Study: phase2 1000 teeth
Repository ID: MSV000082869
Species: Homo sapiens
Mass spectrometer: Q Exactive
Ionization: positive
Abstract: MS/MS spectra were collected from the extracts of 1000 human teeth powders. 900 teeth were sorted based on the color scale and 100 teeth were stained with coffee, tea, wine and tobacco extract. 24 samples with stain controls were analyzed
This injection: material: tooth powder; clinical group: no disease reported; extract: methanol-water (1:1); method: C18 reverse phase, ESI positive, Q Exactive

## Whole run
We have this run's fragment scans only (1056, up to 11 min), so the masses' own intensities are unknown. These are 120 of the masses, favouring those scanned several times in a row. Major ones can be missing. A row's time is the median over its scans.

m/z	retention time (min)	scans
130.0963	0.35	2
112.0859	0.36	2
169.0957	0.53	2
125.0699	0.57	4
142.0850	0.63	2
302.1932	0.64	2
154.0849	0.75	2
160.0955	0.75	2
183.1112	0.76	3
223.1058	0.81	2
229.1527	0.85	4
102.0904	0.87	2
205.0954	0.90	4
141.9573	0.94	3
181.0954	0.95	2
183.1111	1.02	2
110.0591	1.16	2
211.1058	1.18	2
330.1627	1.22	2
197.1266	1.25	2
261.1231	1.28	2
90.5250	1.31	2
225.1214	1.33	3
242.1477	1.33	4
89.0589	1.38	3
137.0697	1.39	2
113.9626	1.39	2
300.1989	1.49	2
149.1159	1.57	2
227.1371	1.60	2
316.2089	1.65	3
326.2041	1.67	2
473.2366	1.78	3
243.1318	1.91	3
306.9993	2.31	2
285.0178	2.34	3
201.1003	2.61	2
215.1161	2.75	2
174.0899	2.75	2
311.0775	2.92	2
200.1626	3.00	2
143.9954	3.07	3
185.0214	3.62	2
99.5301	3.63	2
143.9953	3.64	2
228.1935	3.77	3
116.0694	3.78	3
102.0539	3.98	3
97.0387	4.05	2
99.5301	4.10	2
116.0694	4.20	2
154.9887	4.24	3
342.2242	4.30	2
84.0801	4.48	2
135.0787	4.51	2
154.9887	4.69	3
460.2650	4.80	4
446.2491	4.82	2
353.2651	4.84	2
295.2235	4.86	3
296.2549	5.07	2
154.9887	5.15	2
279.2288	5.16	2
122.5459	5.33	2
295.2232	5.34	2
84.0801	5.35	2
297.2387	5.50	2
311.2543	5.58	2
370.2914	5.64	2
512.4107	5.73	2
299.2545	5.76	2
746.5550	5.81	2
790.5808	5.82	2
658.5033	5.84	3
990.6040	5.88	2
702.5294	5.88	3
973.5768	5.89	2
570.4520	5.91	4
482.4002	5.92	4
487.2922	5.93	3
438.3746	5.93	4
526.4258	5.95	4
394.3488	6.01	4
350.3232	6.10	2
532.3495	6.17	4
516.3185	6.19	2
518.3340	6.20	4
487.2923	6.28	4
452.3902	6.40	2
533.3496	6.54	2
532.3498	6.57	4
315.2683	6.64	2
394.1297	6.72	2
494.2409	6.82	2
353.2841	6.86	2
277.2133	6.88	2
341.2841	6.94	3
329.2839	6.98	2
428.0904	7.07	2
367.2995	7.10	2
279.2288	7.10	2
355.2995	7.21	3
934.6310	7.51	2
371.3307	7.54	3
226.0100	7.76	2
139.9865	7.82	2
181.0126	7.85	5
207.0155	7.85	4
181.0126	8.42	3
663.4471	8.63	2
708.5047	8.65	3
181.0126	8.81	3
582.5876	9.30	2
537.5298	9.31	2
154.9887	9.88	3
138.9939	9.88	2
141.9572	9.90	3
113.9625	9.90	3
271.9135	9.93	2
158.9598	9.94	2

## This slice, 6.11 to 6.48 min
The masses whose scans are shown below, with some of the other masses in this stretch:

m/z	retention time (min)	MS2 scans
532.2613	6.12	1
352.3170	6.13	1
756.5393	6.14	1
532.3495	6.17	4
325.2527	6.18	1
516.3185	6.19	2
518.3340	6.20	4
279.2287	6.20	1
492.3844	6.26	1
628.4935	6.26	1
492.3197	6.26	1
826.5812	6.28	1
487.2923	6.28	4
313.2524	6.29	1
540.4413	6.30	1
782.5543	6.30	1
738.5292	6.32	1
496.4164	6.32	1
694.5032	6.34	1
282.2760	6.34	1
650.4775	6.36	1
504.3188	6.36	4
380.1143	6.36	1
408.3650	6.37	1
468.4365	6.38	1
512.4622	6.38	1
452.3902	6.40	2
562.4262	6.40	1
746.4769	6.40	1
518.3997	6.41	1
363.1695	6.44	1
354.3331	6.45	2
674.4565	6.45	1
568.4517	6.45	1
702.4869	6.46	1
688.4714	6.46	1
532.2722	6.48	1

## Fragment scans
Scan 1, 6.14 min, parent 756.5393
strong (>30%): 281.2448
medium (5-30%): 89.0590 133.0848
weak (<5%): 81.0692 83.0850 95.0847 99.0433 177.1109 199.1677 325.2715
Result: C38H78NO13+; most likely C38H74O13 as [M+NH4]+. No structure assigned.
Fragment ions:
m/z 281.2448 C18H33O2+
m/z 133.0848 C6H13O3+
m/z 89.0590 C4H9O2+
Structure candidates for C38H74O13 [M+NH4]+, most likely first:
10% CCCCCCC=CCCCCCCCC(=O)OCCOCCOCCOCCOCCOCCOCCOCCOCCOCCOCCO (in silico)
3% CCCCCCC(O)CC=CCCCCCCCC(=O)OCCOCCOCCOCCOCCOCCOCCOCCOCCOCCO (in silico)
87% something else

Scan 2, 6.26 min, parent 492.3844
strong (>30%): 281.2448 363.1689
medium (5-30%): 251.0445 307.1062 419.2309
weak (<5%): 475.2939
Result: Best ion formula, uncertain: C26H54NO7+. Much of the strong signal is not assigned to this ion.

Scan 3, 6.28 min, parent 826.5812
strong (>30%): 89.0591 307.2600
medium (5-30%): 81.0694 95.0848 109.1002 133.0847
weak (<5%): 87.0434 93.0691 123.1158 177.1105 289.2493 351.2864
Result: C42H84NO14+; most likely C42H80O14 as [M+NH4]+. No structure assigned.
Fragment ions:
m/z 307.2600 C20H35O2+
m/z 177.1105 C8H17O4+
m/z 133.0847 C6H13O3+
m/z 123.1158 C9H15+
m/z 109.1002 C8H13+
m/z 95.0848 C7H11+
m/z 93.0691 C7H9+
m/z 89.0591 C4H9O2+
m/z 87.0434 C4H7O2+
m/z 81.0694 C6H9+
Structure candidates for C42H80O14 [M+NH4]+, most likely first:
18% CCCCCC=CCC=CCCCCCCCC(=O)OCCOCCOCCOCCOCCOCCOCCOCCOCCOCCOCCOCCO (in silico)
82% something else

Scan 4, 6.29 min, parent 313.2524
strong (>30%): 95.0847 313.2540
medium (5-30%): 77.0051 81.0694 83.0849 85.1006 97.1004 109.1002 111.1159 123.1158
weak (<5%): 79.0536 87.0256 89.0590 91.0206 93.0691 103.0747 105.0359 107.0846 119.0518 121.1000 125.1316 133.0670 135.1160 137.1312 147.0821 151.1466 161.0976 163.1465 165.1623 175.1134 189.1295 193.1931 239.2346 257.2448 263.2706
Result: Best ion formula, uncertain: C19H37OS+.
Fragment ions:
m/z 313.2540 C19H37OS+ (precursor)
m/z 263.2706 C19H35+ loss of H2OS
m/z 239.2346 C16H31O+ loss of C3H6S
m/z 189.1295 C10H21OS+
m/z 175.1134 C9H19OS+
m/z 165.1623 C12H21+
m/z 161.0976 C8H17OS+
m/z 151.1466 C11H19+
m/z 137.1312 C10H17+
m/z 125.1316 C9H17+
m/z 123.1158 C9H15+
m/z 111.1159 C8H15+
m/z 109.1002 C8H13+
m/z 97.1004 C7H13+
m/z 95.0847 C7H11+
m/z 91.0206 C3H7OS+
m/z 87.0256 C4H7S+
m/z 85.1006 C6H13+
m/z 83.0849 C6H11+
m/z 81.0694 C6H9+
m/z 77.0051 C2H5OS+

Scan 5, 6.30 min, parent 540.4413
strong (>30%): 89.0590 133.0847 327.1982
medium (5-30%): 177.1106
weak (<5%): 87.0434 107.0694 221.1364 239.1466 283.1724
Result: Tentatively CCCCCCCCCCCCCCOCCOCCOCCOCCOCCOCCOCCO or a related isomer (C28H58O8, [M+NH4]+).
Fragment ions:
m/z 327.1982 C14H31O8+
m/z 239.1466 C10H23O6+

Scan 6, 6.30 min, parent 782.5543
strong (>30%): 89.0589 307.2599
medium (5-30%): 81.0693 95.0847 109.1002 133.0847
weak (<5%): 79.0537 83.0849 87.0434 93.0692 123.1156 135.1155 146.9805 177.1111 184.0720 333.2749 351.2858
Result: C40H80NO13+; most likely C40H76O13 as [M+NH4]+. No structure assigned.
Fragment ions:
m/z 307.2599 C20H35O2+
m/z 177.1111 C8H17O4+
m/z 133.0847 C6H13O3+
m/z 109.1002 C8H13+
m/z 95.0847 C7H11+
m/z 89.0589 C4H9O2+
m/z 81.0693 C6H9+
Structure candidates for C40H76O13 [M+NH4]+, most likely first:
20% CCCCCC=CCC=CCCCCCCCC(=O)OCCOCCOCCOCCOCCOCCOCCOCCOCCOCCOCCO (in silico)
80% something else

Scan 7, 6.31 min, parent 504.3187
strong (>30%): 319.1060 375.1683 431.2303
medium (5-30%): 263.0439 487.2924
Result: Tentatively CC(C)(C)c1cc2c(c(C(C)(C)C)c1)OP(=O)(O)Oc1c(cc(C(C)(C)C)cc1C(C)(C)C)C2 (C29H43O4P, [M+NH4]+).
Fragment ions:
m/z 487.2924 C29H44O4P+ loss of NH3
m/z 431.2303 C25H36O4P+ loss of C4H11N
m/z 375.1683 C21H28O4P+
m/z 319.1060 C17H20O4P+
m/z 263.0439 C13H12O4P+
Structure candidates for C29H43O4P [M+NH4]+, most likely first:
63% CC(C)(C)c1cc2c(c(C(C)(C)C)c1)OP(=O)(O)Oc1c(cc(C(C)(C)C)cc1C(C)(C)C)C2
37% something else

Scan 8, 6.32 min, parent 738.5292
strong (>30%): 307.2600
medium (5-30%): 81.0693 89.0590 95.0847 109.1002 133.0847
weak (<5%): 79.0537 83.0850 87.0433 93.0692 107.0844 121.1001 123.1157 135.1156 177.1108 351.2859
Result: Tentatively CCCCCC=CCC=CCCCCCCCC(=O)OCCOCCOCCOCCOCCOCCOCCOCCOCCOCCO or a related isomer (C38H72O12, [M+NH4]+).
Fragment ions:
m/z 307.2600 C20H35O2+
m/z 177.1108 C8H17O4+
m/z 133.0847 C6H13O3+
m/z 109.1002 C8H13+
m/z 95.0847 C7H11+
m/z 89.0590 C4H9O2+
m/z 81.0693 C6H9+

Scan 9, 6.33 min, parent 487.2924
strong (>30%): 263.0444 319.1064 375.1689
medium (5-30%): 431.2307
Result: Tentatively CC(C)(C)c1cc2c(c(C(C)(C)C)c1)OP(=O)(O)Oc1c(cc(C(C)(C)C)cc1C(C)(C)C)C2 (C29H43O4P, [M+H]+).
Fragment ions:
m/z 431.2307 C25H36O4P+ loss of C4H8
m/z 375.1689 C21H28O4P+
m/z 319.1064 C17H20O4P+
m/z 263.0444 C13H12O4P+
Structure candidates for C29H43O4P [M+H]+, most likely first:
54% CC(C)(C)c1cc2c(c(C(C)(C)C)c1)OP(=O)(O)Oc1c(cc(C(C)(C)C)cc1C(C)(C)C)C2
4% CC(C)(C)c1ccc2c(C(C)(C)C)c1Cc1c(C(C)(C)C)ccc(c1C(C)(C)C)OP(=O)(O)O2
4% COP1(=O)Oc2c(cc(C(C)(C)C)cc2C(C)(C)C)-c2cc(C(C)(C)C)cc(C(C)(C)C)c2O1
4% CC(C)(C)c1cc2c(c(C(C)(C)C)c1)Cc1c(cc(C(C)(C)C)cc1C(C)(C)C)OP(=O)(O)O2
34% something else

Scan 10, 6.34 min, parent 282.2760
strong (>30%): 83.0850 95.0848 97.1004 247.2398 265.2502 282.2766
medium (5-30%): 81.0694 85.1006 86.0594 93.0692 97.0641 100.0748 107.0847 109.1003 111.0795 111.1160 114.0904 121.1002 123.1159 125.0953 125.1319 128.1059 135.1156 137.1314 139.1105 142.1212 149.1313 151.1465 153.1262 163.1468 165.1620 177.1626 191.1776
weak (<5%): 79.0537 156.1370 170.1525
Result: Tentatively the lipid FA 18:1 amide (C18H35NO, [M+H]+).
Fragment ions:
m/z 282.2766 C18H36NO+ (precursor)
m/z 265.2502 C18H33O+ loss of NH3
m/z 247.2398 C18H31+ loss of H2O + NH3
m/z 170.1525 C10H20NO+
m/z 165.1620 C12H21+
m/z 156.1370 C9H18NO+
m/z 153.1262 C10H17O+
m/z 151.1465 C11H19+
m/z 149.1313 C11H17+
m/z 142.1212 C8H16NO+
m/z 139.1105 C9H15O+
m/z 137.1314 C10H17+
m/z 135.1156 C10H15+
m/z 128.1059 C7H14NO+
m/z 125.1319 C9H17+
m/z 125.0953 C8H13O+
m/z 123.1159 C9H15+
m/z 121.1002 C9H13+
m/z 114.0904 C6H12NO+
m/z 111.1160 C8H15+
m/z 111.0795 C7H11O+
m/z 109.1003 C8H13+
m/z 107.0847 C8H11+
m/z 100.0748 C5H10NO+
m/z 97.1004 C7H13+
m/z 97.0641 C6H9O+
m/z 95.0848 C7H11+
m/z 93.0692 C7H9+
m/z 86.0594 C4H8NO+
m/z 85.1006 C6H13+
m/z 83.0850 C6H11+
m/z 81.0694 C6H9+
m/z 79.0537 C6H7+

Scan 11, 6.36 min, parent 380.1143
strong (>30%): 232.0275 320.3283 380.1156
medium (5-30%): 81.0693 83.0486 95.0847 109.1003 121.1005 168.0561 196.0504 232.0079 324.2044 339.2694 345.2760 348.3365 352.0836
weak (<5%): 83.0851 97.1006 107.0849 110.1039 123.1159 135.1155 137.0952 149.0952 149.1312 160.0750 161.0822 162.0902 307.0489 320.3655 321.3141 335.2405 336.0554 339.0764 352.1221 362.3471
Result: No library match. Formula: undetermined. Neutral losses: C2H4 to 352.0836. By mass alone: 149.0952 C10H13O+, 137.0952 C9H13O+, 121.1005 C9H13+, 109.1003 C8H13+, 107.0849 C8H11+, 97.1006 C7H13+, 95.0847 C7H11+, 83.0851 C6H11+, 83.0486 C5H7O+, 81.0693 C6H9+.

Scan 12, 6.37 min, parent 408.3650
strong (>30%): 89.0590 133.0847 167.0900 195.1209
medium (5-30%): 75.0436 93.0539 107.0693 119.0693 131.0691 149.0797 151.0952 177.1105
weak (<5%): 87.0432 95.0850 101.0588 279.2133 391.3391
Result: Tentatively 2-[2-[2-(2-tetradecoxyethoxy)ethoxy]ethoxy]ethanol, CCCCCCCCCCCCCCOCCOCCOCCOCCO or a related isomer (C22H46O5, [M+NH4]+). Likely class: Organooxygen compounds. This scan alone may not settle the call.
Fragment ions:
m/z 279.2133 C14H31O5+
m/z 195.1209 C8H19O5+
m/z 167.0900 C6H15O5+
m/z 151.0952 C6H15O4+
m/z 149.0797 C6H13O4+
m/z 131.0691 C6H11O3+
m/z 119.0693 C5H11O3+
m/z 107.0693 C4H11O3+
m/z 93.0539 C3H9O3+
m/z 75.0436 C3H7O2+

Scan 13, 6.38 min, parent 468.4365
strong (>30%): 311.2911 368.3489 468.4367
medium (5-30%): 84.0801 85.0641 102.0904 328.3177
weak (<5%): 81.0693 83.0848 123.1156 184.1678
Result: [M+H]+ of C29H57NO3; probably CCCCCCCCCCCCCCCCCC(=O)OCCN1C(C)(C)CC(O)CC1(C)C or a near isomer.
Fragment ions:
m/z 468.4367 C29H58NO3+ (precursor)
m/z 368.3489 C23H46NO2+
m/z 328.3177 C20H42NO2+
m/z 311.2911 C20H39O2+
m/z 123.1156 C9H15+
m/z 102.0904 C5H12NO+
m/z 85.0641 C5H9O+
m/z 84.0801 C5H10N+
m/z 81.0693 C6H9+

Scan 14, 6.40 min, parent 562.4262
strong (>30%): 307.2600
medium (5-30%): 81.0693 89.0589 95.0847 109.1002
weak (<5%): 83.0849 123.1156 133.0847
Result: Tentatively CCCCCC=CCC=CCCCCCCCC(=O)OCCOCCOCCOCCOCCOCCO or a related isomer (C30H56O8, [M+NH4]+).
Fragment ions:
m/z 307.2600 C20H35O2+
m/z 109.1002 C8H13+
m/z 95.0847 C7H11+
m/z 81.0693 C6H9+

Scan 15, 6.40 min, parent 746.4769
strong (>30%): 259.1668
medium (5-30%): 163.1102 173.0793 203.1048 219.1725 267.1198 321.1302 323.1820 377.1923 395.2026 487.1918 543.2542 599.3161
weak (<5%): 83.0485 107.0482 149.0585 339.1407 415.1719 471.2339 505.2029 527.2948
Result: C42H68NO10+; most likely C42H64O10 as [M+NH4]+. No structure assigned.
Fragment ions:
m/z 415.1719 C23H27O7+
m/z 395.2026 C21H31O7+
m/z 377.1923 C21H29O6+
m/z 339.1407 C17H23O7+
m/z 323.1820 C18H27O5+
m/z 321.1302 C17H21O6+
m/z 267.1198 C14H19O5+
m/z 259.1668 C17H23O2+
m/z 219.1725 C15H23O+
m/z 203.1048 C13H15O2+
m/z 173.0793 C8H13O4+
m/z 163.1102 C11H15O+
m/z 149.0585 C9H9O2+
m/z 107.0482 C7H7O+
m/z 83.0485 C5H7O+
Structure candidates for C42H64O10 [M+NH4]+, most likely first:
7% CC(C)(C)c1cc(CCC(=O)OCC(CO)(COCCC(=O)O)COC(=O)CCc2cc(C(C)(C)C)c(O)c(C(C)(C)C)c2)cc(C(C)(C)C)c1O (in silico)
5% CC(C)(C)c1cc(CCC(=O)OCC(CO)(COC(=O)CCO)COC(=O)CCc2cc(C(C)(C)C)c(O)c(C(C)(C)C)c2)cc(C(C)(C)C)c1O (in silico)
88% something else

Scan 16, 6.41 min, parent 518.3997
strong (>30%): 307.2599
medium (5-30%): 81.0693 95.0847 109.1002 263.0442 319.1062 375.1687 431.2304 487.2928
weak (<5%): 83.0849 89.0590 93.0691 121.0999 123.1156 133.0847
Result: Best ion formula, uncertain: C28H56NO7+. Much of the strong signal is not assigned to this ion.

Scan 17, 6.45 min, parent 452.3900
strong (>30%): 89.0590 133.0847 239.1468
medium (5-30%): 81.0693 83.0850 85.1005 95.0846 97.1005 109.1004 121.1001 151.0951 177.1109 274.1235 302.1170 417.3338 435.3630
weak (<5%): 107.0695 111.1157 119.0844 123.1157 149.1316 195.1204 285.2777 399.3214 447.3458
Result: Tentatively CCCCCCCCCCCCCCOCCOCCOCCOCCOCCO or a related isomer (C24H50O6, [M+NH4]+).
Fragment ions:
m/z 435.3630 C24H51O6+ loss of NH3
m/z 239.1468 C10H23O6+
m/z 151.0951 C6H15O4+
m/z 121.1001 C9H13+
m/z 111.1157 C8H15+
m/z 109.1004 C8H13+
m/z 97.1005 C7H13+
m/z 95.0846 C7H11+
m/z 85.1005 C6H13+
m/z 83.0850 C6H11+
m/z 81.0693 C6H9+

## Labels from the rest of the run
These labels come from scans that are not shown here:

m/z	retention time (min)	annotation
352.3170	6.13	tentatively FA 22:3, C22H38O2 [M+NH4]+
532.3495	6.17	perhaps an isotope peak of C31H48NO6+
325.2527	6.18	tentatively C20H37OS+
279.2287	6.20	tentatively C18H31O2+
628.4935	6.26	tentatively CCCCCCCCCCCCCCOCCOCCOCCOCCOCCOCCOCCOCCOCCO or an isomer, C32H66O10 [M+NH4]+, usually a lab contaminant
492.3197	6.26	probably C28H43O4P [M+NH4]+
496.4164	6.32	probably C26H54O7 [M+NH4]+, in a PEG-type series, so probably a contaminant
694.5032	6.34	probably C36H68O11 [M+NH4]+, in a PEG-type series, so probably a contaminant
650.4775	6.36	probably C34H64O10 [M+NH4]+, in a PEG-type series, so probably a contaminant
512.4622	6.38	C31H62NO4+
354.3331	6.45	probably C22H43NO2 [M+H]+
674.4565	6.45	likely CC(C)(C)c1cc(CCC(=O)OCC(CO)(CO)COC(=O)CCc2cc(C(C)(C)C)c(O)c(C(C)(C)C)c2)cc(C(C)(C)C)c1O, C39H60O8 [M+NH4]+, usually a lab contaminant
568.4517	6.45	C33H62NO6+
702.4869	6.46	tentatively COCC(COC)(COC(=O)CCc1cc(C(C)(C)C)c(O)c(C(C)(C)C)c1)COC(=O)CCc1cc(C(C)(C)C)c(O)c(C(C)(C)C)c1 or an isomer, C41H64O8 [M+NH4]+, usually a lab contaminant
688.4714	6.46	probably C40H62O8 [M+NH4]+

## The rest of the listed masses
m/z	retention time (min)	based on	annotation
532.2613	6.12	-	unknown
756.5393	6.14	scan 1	probably C38H74O13 [M+NH4]+
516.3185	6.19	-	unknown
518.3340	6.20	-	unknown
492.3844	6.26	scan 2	tentatively C26H54NO7+ (the spectrum may be mixed)
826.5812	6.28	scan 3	probably C42H80O14 [M+NH4]+, in a PEG-type series, so probably a contaminant
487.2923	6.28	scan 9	tentatively CC(C)(C)c1cc2c(c(C(C)(C)C)c1)OP(=O)(O)Oc1c(cc(C(C)(C)C)cc1C(C)(C)C)C2, C29H43O4P [M+H]+, usually a lab contaminant
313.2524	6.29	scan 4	tentatively C19H37OS+
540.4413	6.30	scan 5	tentatively CCCCCCCCCCCCCCOCCOCCOCCOCCOCCOCCOCCO or an isomer, C28H58O8 [M+NH4]+, usually a lab contaminant
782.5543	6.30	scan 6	probably C40H76O13 [M+NH4]+, in a PEG-type series, so probably a contaminant
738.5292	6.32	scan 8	tentatively CCCCCC=CCC=CCCCCCCCC(=O)OCCOCCOCCOCCOCCOCCOCCOCCOCCOCCO or an isomer, C38H72O12 [M+NH4]+, usually a lab contaminant
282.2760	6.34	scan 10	tentatively FA 18:1 amide, C18H35NO [M+H]+, usually a lab contaminant
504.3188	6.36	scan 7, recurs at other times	tentatively CC(C)(C)c1cc2c(c(C(C)(C)C)c1)OP(=O)(O)Oc1c(cc(C(C)(C)C)cc1C(C)(C)C)C2, C29H43O4P [M+NH4]+, usually a lab contaminant (perhaps background, or a peak's tail)
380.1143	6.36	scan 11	unknown
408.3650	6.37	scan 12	tentatively 2-[2-[2-(2-tetradecoxyethoxy)ethoxy]ethoxy]ethanol or an isomer, C22H46O5 [M+NH4]+, usually a lab contaminant
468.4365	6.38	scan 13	likely CCCCCCCCCCCCCCCCCC(=O)OCCN1C(C)(C)CC(O)CC1(C)C or an isomer, C29H57NO3 [M+H]+, usually a lab contaminant
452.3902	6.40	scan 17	tentatively CCCCCCCCCCCCCCOCCOCCOCCOCCOCCO or an isomer, C24H50O6 [M+NH4]+, usually a lab contaminant
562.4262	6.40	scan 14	tentatively CCCCCC=CCC=CCCCCCCCC(=O)OCCOCCOCCOCCOCCOCCO or an isomer, C30H56O8 [M+NH4]+, usually a lab contaminant
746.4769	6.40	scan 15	probably C42H64O10 [M+NH4]+
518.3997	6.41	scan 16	tentatively C28H56NO7+ (the spectrum may be mixed), in a PEG-type series, so probably a contaminant
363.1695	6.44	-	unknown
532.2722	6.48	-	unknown